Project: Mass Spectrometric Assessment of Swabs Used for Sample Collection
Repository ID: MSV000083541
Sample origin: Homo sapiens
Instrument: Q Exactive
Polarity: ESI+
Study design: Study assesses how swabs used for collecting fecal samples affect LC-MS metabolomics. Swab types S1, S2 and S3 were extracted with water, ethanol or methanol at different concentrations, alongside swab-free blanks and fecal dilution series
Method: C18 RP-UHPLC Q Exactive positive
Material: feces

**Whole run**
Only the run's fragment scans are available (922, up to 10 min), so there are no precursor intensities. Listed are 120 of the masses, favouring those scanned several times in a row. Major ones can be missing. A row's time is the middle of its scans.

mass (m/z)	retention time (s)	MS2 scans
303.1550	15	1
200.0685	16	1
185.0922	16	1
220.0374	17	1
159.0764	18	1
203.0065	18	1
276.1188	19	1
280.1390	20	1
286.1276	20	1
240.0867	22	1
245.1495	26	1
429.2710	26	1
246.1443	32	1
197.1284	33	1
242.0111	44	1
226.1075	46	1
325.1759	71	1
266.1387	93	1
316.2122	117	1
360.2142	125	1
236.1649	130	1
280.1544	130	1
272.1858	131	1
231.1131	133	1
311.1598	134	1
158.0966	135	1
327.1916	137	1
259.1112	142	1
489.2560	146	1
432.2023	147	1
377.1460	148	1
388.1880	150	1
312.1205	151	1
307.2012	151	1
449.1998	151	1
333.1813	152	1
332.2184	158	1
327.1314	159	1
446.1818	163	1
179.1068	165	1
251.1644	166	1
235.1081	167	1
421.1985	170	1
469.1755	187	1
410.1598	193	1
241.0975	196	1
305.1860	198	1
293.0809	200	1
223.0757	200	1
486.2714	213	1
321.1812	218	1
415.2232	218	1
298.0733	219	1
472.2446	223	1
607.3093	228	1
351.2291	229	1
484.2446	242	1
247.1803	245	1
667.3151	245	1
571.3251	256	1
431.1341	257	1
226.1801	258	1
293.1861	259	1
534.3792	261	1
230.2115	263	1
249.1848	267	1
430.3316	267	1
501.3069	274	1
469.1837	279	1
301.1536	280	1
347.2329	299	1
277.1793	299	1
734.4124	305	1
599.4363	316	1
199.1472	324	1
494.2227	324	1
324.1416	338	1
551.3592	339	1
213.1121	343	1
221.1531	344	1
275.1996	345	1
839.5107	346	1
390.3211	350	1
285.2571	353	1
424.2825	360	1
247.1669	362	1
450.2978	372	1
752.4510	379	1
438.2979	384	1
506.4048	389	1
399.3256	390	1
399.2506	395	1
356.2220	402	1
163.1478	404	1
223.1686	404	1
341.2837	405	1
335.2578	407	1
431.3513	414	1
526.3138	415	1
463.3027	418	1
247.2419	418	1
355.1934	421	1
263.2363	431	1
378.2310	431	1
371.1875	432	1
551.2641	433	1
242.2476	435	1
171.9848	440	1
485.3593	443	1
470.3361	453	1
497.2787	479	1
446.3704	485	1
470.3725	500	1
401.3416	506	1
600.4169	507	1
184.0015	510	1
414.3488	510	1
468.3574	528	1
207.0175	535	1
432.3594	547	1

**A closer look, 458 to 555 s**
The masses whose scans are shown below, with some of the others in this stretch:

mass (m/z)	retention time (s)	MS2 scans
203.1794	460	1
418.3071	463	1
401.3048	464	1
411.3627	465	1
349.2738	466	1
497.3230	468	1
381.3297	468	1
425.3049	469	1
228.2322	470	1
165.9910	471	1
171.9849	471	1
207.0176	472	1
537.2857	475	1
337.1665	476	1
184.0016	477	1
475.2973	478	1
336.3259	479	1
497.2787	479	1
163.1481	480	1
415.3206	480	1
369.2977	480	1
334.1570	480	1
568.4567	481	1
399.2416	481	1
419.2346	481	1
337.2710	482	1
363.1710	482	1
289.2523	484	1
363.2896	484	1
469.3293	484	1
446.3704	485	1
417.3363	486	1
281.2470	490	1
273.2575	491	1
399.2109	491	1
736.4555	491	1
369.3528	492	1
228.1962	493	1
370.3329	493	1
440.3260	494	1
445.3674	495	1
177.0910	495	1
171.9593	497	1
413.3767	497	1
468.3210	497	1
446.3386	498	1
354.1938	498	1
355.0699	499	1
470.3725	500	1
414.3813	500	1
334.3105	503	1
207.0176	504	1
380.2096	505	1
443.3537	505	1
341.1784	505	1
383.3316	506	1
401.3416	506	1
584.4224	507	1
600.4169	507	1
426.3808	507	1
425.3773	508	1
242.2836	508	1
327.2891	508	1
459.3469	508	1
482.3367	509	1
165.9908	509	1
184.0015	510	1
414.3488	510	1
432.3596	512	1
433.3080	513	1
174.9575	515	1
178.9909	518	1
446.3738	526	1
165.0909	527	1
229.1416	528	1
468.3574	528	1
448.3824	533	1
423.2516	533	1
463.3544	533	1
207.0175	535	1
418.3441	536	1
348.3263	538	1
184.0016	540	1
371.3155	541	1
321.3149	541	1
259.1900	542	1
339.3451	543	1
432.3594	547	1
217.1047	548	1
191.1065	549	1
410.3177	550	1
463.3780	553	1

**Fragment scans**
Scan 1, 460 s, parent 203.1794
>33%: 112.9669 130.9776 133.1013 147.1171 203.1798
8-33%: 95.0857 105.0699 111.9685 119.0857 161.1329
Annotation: Composition C15H23+; not identified further.
Peaks:
- 95.0857 C7H11+
- 105.0699 C8H9+ loss of C7H14
- 119.0857 C9H11+ loss of C6H12
- 133.1013 C10H13+ loss of C5H10
- 147.1171 C11H15+ loss of C4H8
- 161.1329 C12H17+ loss of C3H6
- 203.1798 C15H23+ (precursor)

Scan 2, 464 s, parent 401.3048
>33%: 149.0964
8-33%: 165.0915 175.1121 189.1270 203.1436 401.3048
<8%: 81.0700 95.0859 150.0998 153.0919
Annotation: Tentative composition C26H41O3+.
Peaks:
- 81.0700 C6H9+
- 95.0859 C7H11+
- 149.0964 C10H13O+
- 153.0919 C9H13O2+
- 165.0915 C10H13O2+
- 175.1121 C12H15O+
- 189.1270 C13H17O+
- 203.1436 C14H19O+
- 401.3048 C26H41O3+ (precursor)

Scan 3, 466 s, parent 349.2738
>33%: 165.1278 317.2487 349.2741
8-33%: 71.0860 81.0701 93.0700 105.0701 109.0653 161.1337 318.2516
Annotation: Composition C22H37O3+; not identified further.
Peaks:
- 71.0860 C5H11+
- 81.0701 C6H9+
- 93.0700 C7H9+
- 105.0701 C8H9+
- 109.0653 C7H9O+
- 161.1337 C12H17+
- 165.1278 C11H17O+
- 317.2487 C21H33O2+ loss of CH4O
- 349.2741 C22H37O3+ (precursor)

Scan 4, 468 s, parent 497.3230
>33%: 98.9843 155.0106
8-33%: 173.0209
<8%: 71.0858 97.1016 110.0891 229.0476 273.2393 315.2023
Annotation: Lipid LPG O-18:1 (C24H49O8P, [M+H]+); chains and positions are not fixed.
Peaks:
- 71.0858 C5H11+
- 97.1016 C7H13+
- 98.9843 H4O4P+
- 155.0106 C3H8O5P+
- 173.0209 C3H10O6P+
- 229.0476 C6H14O7P+

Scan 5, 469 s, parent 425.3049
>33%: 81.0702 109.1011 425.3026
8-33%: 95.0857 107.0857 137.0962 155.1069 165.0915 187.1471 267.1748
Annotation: Formula candidates: C28H41O3+ 0.85. Assuming C28H41O3+: assigned product ions: 267.1748 C19H23O+, 165.0915 C10H13O2+, 155.1069 C9H15O2+, 137.0962 C9H13O+, 109.1011 C8H13+, 107.0857 C8H11+, 95.0857 C7H11+, 81.0702 C6H9+. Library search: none.

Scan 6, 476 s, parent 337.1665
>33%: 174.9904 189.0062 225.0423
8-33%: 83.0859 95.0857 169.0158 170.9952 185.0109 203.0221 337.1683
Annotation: Low-mass fragments fit 95.0857 C7H11+, 83.0859 C6H11+. No formula scored well. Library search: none.

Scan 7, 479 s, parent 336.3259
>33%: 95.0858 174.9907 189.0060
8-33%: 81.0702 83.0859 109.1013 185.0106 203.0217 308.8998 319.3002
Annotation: Neutral losses: NH3 to 319.3002. Low-mass fragments fit 109.1013 C8H13+, 95.0858 C7H11+, 83.0859 C6H11+, 81.0702 C6H9+. No formula scored well. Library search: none.

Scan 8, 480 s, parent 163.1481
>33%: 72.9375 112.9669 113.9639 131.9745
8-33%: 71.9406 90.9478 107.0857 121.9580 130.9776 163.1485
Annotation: Tentative composition C12H19+. The call may need more than this one scan. Some main peaks are unassigned, so the spectrum may be mixed.

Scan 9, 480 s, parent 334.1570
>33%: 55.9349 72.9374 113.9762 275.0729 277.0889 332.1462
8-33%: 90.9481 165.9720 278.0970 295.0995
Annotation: Likely iron adduct ion: FeC15H33NOCl+.

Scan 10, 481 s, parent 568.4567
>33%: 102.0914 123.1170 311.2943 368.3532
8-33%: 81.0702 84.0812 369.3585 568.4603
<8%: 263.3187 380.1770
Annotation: C33H62NO6+; most likely C33H61NO6 as [M+H]+. No structure assigned. Likely class: Fatty Acyls.
Candidates for C33H61NO6 [M+H]+, with the chance of each:
- CCCCCCCCCCCCCCCCCC(=O)OCCN1C(C)(C)CC(OC(=O)CCC(=O)O)CC1(C)C (in silico) (0.22)
- other (0.78)
Peaks:
- 81.0702 C6H9+
- 84.0812 C5H10N+
- 102.0914 C5H12NO+
- 123.1170 C9H15+
- 311.2943 C20H39O2+
- 368.3532 C23H46NO2+
- 568.4603 C33H62NO6+ (precursor)

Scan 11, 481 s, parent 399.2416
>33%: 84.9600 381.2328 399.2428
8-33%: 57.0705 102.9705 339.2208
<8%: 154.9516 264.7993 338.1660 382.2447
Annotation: Neutral losses: H2O to 381.2328, C2H4O2 to 339.2208. Low-mass fragments fit 57.0705 C4H9+. No formula scored well. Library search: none.

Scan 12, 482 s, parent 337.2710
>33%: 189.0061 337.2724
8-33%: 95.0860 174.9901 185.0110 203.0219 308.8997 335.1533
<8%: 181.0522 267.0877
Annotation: Low-mass fragments fit 95.0860 C7H11+. No formula scored well. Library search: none.

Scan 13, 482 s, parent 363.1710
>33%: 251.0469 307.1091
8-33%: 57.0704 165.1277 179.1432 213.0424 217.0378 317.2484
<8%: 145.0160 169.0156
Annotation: Composition C20H28O4P+; not identified further. May be an in-source fragment.
Peaks:
- 57.0704 C4H9+
- 165.1277 C11H17O+
- 179.1432 C12H19O+
- 251.0469 C12H12O4P+
- 307.1091 C16H20O4P+ loss of C4H8

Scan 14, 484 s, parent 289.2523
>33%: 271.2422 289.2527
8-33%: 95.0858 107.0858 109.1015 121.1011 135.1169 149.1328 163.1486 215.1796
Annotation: Composition C20H33O+; not identified further.
Peaks:
- 95.0858 C7H11+
- 107.0858 C8H11+
- 109.1015 C8H13+
- 121.1011 C9H13+
- 135.1169 C10H15+
- 149.1328 C11H17+
- 163.1486 C12H19+
- 215.1796 C16H23+ loss of C4H10O
- 271.2422 C20H31+ loss of H2O
- 289.2527 C20H33O+ (precursor)

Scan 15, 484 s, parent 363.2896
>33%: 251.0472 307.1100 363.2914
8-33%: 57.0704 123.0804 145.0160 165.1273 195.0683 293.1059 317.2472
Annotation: Neutral losses: C2H6O to 317.2472. Low-mass fragments fit 123.0804 C8H11O+, 57.0704 C4H9+. No formula scored well. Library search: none.

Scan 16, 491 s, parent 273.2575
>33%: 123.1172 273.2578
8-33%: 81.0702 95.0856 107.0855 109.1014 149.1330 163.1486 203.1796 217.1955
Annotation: Composition C20H33+; not identified further.
Peaks:
- 81.0702 C6H9+
- 95.0856 C7H11+
- 107.0855 C8H11+
- 109.1014 C8H13+
- 123.1172 C9H15+
- 149.1330 C11H17+
- 163.1486 C12H19+
- 203.1796 C15H23+ loss of C5H10
- 217.1955 C16H25+ loss of C4H8
- 273.2578 C20H33+ (precursor)

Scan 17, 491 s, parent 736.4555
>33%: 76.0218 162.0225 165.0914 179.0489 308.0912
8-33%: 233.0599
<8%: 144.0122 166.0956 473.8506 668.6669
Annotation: C39H66N3O8S+; most likely C39H65N3O8S as [M+H]+. No structure assigned.
Peaks:
- 76.0218 C2H6NS+
- 144.0122 C5H6NO2S+
- 162.0225 C5H8NO3S+
- 165.0914 C10H13O2+

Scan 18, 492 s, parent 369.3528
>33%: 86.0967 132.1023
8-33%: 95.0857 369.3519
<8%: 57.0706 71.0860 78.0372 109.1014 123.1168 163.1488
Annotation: Low-mass fragments fit 163.1488 C12H19+, 132.1023 C6H14NO2+, 123.1168 C9H15+, 109.1014 C8H13+, 95.0857 C7H11+, 86.0967 C5H12N+, 57.0706 C4H9+. Possible markers: 86.0967 (leucine or isoleucine immonium). No formula scored well. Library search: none.

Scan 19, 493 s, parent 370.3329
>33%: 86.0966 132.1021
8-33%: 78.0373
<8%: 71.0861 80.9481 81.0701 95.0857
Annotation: C22H44NO3+; most likely C22H43NO3 as [M+H]+. No structure assigned. Likely class: Carboxylic acids and derivatives.
Peaks:
- 71.0861 C5H11+
- 86.0966 C5H12N+
- 95.0857 C7H11+
- 132.1021 C6H14NO2+

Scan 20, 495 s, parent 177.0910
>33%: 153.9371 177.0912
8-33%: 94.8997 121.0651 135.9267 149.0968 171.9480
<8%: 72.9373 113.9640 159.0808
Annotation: Tentative composition C11H13O2+.

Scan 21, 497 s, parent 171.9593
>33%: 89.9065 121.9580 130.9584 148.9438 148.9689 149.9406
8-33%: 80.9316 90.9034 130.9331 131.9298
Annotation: Likely inorganic or metal-containing ion.

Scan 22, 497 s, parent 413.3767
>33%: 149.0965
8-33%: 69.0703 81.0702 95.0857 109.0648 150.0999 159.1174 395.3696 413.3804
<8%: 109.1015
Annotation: Composition C29H49O+; not identified further.
Peaks:
- 69.0703 C5H9+
- 81.0702 C6H9+
- 95.0857 C7H11+
- 109.0648 C7H9O+
- 109.1015 C8H13+
- 149.0965 C10H13O+
- 159.1174 C12H15+
- 395.3696 C29H47+ loss of H2O
- 413.3804 C29H49O+ (precursor)

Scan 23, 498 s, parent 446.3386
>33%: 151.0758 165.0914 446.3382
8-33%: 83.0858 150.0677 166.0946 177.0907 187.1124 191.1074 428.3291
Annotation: Neutral losses: H2O to 428.3291. Formula candidates: C26H44N3O3+ 0.60; C24H49NO4P+ 0.39. Top candidate: [M+H]+ of C26H43N3O3. Assuming C26H44N3O3+: peaks explained: 428.3291 C26H42N3O2+, 191.1074 C12H15O2+, 187.1124 C13H15O+, 177.0907 C11H13O2+, 165.0914 C10H13O2+, 151.0758 C9H11O2+, 83.0858 C6H11+. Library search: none.

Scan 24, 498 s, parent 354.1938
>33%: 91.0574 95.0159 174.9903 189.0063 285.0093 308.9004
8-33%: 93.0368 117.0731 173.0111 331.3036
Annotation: No formula scored well. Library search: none.

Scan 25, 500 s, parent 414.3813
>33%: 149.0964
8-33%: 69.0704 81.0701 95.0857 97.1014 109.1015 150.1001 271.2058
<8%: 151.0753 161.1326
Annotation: Composition C29H49O+; not identified further. Likely class: Prenol lipids. What was isolated is the M+1 isotope of that ion.

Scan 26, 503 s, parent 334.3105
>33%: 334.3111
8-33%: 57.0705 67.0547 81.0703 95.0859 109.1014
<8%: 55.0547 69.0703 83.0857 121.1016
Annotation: Composition C22H40NO+; not identified further. Likely class: Fatty Acyls.
Peaks:
- 55.0547 C4H7+
- 57.0705 C4H9+
- 67.0547 C5H7+
- 69.0703 C5H9+
- 81.0703 C6H9+
- 83.0857 C6H11+
- 95.0859 C7H11+
- 109.1014 C8H13+
- 121.1016 C9H13+
- 334.3111 C22H40NO+ (precursor)

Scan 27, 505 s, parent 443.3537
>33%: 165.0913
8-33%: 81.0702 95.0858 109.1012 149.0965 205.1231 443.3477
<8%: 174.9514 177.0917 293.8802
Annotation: Composition C29H47O3+; not identified further. Likely class: Prenol lipids.
Candidates, with the chance of each:
- 13'-carboxy-alpha-tocopherol, Cc1c(C)c2c(c(C)c1O)CCC(C)(CCCC(C)CCCC(C)CCCC(C)C(=O)O)O2 as [M+H-H2O]+ (0.09)
- CC(C=O)=CCCC(C)CCCC(C)CCCC1(C)CCc2c(C)c(O)c(C)c(C)c2O1 as [M+H]+ (in silico) (0.03)
- other (0.88)
Peaks:
- 81.0702 C6H9+
- 95.0858 C7H11+
- 109.1012 C8H13+
- 149.0965 C10H13O+
- 165.0913 C10H13O2+
- 177.0917 C11H13O2+
- 205.1231 C13H17O2+
- 443.3477 C29H47O3+ (precursor)

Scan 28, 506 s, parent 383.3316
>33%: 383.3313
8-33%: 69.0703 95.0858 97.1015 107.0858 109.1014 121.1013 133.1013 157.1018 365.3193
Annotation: Composition C27H43O+; not identified further.
Peaks:
- 69.0703 C5H9+
- 95.0858 C7H11+
- 97.1015 C7H13+
- 107.0858 C8H11+
- 109.1014 C8H13+
- 121.1013 C9H13+
- 133.1013 C10H13+
- 157.1018 C12H13+
- 365.3193 C27H41+ loss of H2O
- 383.3313 C27H43O+ (precursor)

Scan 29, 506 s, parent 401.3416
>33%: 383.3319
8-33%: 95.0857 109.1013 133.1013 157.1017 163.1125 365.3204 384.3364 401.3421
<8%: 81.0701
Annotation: Composition C27H45O2+; not identified further.
Peaks:
- 81.0701 C6H9+
- 95.0857 C7H11+
- 109.1013 C8H13+
- 133.1013 C10H13+
- 157.1017 C12H13+
- 163.1125 C11H15O+
- 365.3204 C27H41+ loss of 2 H2O
- 383.3319 C27H43O+ loss of H2O
- 401.3421 C27H45O2+ (precursor)

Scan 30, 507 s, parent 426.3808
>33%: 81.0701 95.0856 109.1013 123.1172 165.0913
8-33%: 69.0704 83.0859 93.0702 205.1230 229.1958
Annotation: Tentative composition C30H49O+. What was isolated is the M+1 isotope of that ion.

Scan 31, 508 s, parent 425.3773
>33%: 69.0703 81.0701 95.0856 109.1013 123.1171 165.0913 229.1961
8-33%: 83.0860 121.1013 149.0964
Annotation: Tentative composition C30H49O+.
Peaks:
- 69.0703 C5H9+
- 81.0701 C6H9+
- 83.0860 C6H11+
- 95.0856 C7H11+
- 109.1013 C8H13+
- 121.1013 C9H13+
- 123.1171 C9H15+
- 149.0964 C10H13O+
- 229.1961 C17H25+

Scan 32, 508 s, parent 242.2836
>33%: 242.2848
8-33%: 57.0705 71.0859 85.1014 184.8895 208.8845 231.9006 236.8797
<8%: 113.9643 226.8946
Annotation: Composition C16H36N+; not identified further.

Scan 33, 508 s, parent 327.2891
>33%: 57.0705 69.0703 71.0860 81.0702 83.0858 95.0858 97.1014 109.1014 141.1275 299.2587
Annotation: Composition C20H39O3+; not identified further.
Peaks:
- 57.0705 C4H9+
- 69.0703 C5H9+
- 71.0860 C5H11+
- 81.0702 C6H9+
- 83.0858 C6H11+
- 95.0858 C7H11+
- 97.1014 C7H13+
- 109.1014 C8H13+
- 141.1275 C9H17O+
- 299.2587 C18H35O3+ loss of C2H4

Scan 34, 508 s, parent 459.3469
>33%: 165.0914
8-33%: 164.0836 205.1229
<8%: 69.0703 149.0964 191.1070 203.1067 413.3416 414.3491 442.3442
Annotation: Composition C29H47O4+; not identified further. Likely class: Prenol lipids.
Peaks:
- 69.0703 C5H9+
- 149.0964 C10H13O+
- 164.0836 C10H12O2+•
- 165.0914 C10H13O2+
- 191.1070 C12H15O2+
- 203.1067 C13H15O2+
- 205.1229 C13H17O2+
- 413.3416 C28H45O2+ loss of CH2O2

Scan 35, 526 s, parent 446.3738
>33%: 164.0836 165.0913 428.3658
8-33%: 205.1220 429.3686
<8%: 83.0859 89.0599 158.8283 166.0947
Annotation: Ion C27H48N3O2+; neutral C27H47N3O2, RDBE 6; structure open.
Peaks:
- 164.0836 C10H12O2+•
- 165.0913 C10H13O2+
- 205.1220 C13H17O2+
- 428.3658 C27H46N3O+ loss of H2O

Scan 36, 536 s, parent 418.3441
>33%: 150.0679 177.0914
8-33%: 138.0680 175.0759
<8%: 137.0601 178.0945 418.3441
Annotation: Formula candidates: C23H49NO3P+ 0.22; C25H44N3O2+ 0.14. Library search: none.

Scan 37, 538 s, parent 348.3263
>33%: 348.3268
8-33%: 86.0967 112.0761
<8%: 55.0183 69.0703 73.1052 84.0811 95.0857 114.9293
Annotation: Composition C23H42NO+; not identified further. Likely class: Piperidines.
Peaks:
- 55.0183 C3H3O+
- 69.0703 C5H9+
- 84.0811 C5H10N+
- 86.0967 C5H12N+
- 95.0857 C7H11+
- 112.0761 C6H10NO+
- 348.3268 C23H42NO+ (precursor)

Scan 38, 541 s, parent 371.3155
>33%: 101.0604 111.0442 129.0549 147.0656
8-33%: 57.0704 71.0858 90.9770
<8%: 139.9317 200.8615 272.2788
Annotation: Level 3: C22H42O4 | [M+H]+ | Di(2-ethylhexyl) adipate or isomer | CCCCC(CC)COC(=O)CCCCC(=O)OCC(CC)CCCC. Belongs to Fatty Acyls.
Peaks:
- 57.0704 C4H9+
- 71.0858 C5H11+
- 101.0604 C5H9O2+
- 111.0442 C6H7O2+
- 129.0549 C6H9O3+
- 147.0656 C6H11O4+

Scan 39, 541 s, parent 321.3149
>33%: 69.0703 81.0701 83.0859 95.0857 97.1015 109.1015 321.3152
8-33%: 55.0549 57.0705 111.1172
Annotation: Composition C22H41O+; not identified further. Likely class: Fatty Acyls.
Peaks:
- 55.0549 C4H7+
- 57.0705 C4H9+
- 69.0703 C5H9+
- 81.0701 C6H9+
- 83.0859 C6H11+
- 95.0857 C7H11+
- 97.1015 C7H13+
- 109.1015 C8H13+
- 111.1172 C8H15+
- 321.3152 C22H41O+ (precursor)

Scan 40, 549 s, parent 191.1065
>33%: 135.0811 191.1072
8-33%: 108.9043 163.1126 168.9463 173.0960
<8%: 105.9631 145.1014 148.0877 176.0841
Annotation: Composition C12H15O2+; not identified further.
Candidates for C12H14O2 [M+H]+, with the chance of each:
- 5-hydroxy-2,4,6-trimethyl-2,3-dihydroinden-1-one, Cc1cc2c(c(C)c1O)CC(C)C2=O (0.10)
- 2,5,7-trimethyl-4H-chromen-3-one, Cc1cc(C)c2c(c1)OC(C)C(=O)C2 (0.03)
- other (0.87)
Peaks:
- 135.0811 C9H11O+ loss of C3H4O
- 145.1014 C11H13+ loss of CH2O2
- 148.0877 C10H12O+•
- 163.1126 C11H15O+ loss of CO
- 173.0960 C12H13O+ loss of H2O
- 176.0841 C11H12O2+•
- 191.1072 C12H15O2+ (precursor)

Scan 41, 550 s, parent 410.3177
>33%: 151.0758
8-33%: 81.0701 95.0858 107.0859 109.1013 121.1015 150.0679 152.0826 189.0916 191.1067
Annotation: Low-mass fragments fit 151.0758 C9H11O2+, 121.1015 C9H13+, 109.1013 C8H13+, 107.0859 C8H11+, 95.0858 C7H11+, 81.0701 C6H9+. Formula candidates: C24H45NO2P+ 0.10. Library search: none.

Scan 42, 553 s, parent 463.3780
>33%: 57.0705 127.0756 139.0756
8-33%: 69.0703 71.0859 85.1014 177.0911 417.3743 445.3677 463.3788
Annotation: Composition C29H51O4+; not identified further.
Peaks:
- 57.0705 C4H9+
- 69.0703 C5H9+
- 71.0859 C5H11+
- 85.1014 C6H13+
- 127.0756 C7H11O2+
- 139.0756 C8H11O2+
- 177.0911 C11H13O2+
- 417.3743 C28H49O2+ loss of CH2O2
- 445.3677 C29H49O3+ loss of H2O
- 463.3788 C29H51O4+ (precursor)

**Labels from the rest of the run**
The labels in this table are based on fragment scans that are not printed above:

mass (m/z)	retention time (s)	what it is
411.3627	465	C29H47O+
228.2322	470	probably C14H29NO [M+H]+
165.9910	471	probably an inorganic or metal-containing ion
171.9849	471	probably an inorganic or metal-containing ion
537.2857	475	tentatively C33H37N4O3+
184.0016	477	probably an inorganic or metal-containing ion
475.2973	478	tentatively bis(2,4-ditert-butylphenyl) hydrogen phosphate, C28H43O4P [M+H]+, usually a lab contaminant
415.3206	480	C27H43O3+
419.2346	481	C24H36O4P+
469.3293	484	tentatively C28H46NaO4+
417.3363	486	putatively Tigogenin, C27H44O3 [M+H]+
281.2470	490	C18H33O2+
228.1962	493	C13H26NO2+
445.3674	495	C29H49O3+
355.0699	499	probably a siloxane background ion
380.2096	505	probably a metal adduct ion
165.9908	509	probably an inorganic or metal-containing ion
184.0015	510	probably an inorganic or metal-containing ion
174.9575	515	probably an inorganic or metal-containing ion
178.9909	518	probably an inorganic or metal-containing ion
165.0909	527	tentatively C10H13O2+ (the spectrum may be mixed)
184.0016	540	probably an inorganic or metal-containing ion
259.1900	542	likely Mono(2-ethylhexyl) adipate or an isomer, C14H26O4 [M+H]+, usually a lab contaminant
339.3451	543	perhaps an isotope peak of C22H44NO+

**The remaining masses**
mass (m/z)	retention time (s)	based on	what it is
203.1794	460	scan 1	C15H23+
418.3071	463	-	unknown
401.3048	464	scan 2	tentatively C26H41O3+
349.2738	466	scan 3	C22H37O3+
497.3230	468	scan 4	LPG O-18:1, C24H49O8P [M+H]+
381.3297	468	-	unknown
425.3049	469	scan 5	unknown
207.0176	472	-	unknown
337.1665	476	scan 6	unknown
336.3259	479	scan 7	unknown
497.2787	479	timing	probably [M+Na]+ of the molecule that gives 475.2973 (C28H43O4P), usually a lab contaminant
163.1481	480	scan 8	tentatively C12H19+ (the spectrum may be mixed)
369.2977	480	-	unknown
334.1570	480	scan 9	probably an iron adduct ion
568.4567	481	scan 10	probably C33H61NO6 [M+H]+
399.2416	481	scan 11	unknown
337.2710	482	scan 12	unknown
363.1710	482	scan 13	C20H28O4P+
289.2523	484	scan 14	C20H33O+
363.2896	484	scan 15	unknown
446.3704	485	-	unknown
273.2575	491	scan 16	C20H33+
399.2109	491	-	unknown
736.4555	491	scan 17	probably C39H65N3O8S [M+H]+
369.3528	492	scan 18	unknown
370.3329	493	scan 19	probably C22H43NO3 [M+H]+
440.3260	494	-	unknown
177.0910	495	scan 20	tentatively C11H13O2+
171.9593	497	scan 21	probably an inorganic or metal-containing ion
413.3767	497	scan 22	C29H49O+
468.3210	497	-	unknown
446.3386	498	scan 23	unknown
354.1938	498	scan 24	unknown
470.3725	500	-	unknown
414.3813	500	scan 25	perhaps an isotope peak of C29H49O+
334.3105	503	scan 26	C22H40NO+
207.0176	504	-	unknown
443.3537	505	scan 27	C29H47O3+
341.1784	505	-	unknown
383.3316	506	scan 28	C27H43O+
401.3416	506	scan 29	C27H45O2+
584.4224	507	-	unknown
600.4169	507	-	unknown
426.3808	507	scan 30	perhaps an isotope peak of C30H49O+
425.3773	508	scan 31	tentatively C30H49O+
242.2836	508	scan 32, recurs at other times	probably C16H36N+ (perhaps background, or a peak's tail)
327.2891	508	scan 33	C20H39O3+
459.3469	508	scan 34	C29H47O4+
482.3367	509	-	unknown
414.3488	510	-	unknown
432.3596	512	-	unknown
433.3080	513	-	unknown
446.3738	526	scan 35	C27H48N3O2+
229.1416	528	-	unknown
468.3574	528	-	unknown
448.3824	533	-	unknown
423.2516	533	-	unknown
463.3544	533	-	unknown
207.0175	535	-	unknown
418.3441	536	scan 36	unknown
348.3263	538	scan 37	C23H42NO+
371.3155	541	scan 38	tentatively Di(2-ethylhexyl) adipate or an isomer, C22H42O4 [M+H]+, usually a lab contaminant
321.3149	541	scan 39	C22H41O+
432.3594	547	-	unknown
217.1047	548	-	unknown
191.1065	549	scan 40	C12H15O2+
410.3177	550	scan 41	unknown
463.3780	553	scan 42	C29H51O4+

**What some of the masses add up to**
- At 478 s, 2 masses probably come from one molecule, tentatively bis(2,4-ditert-butylphenyl) hydrogen phosphate (C28H43O4P), usually a lab contaminant: 475.2973 [M+H]+ and 497.2787 [M+Na]+.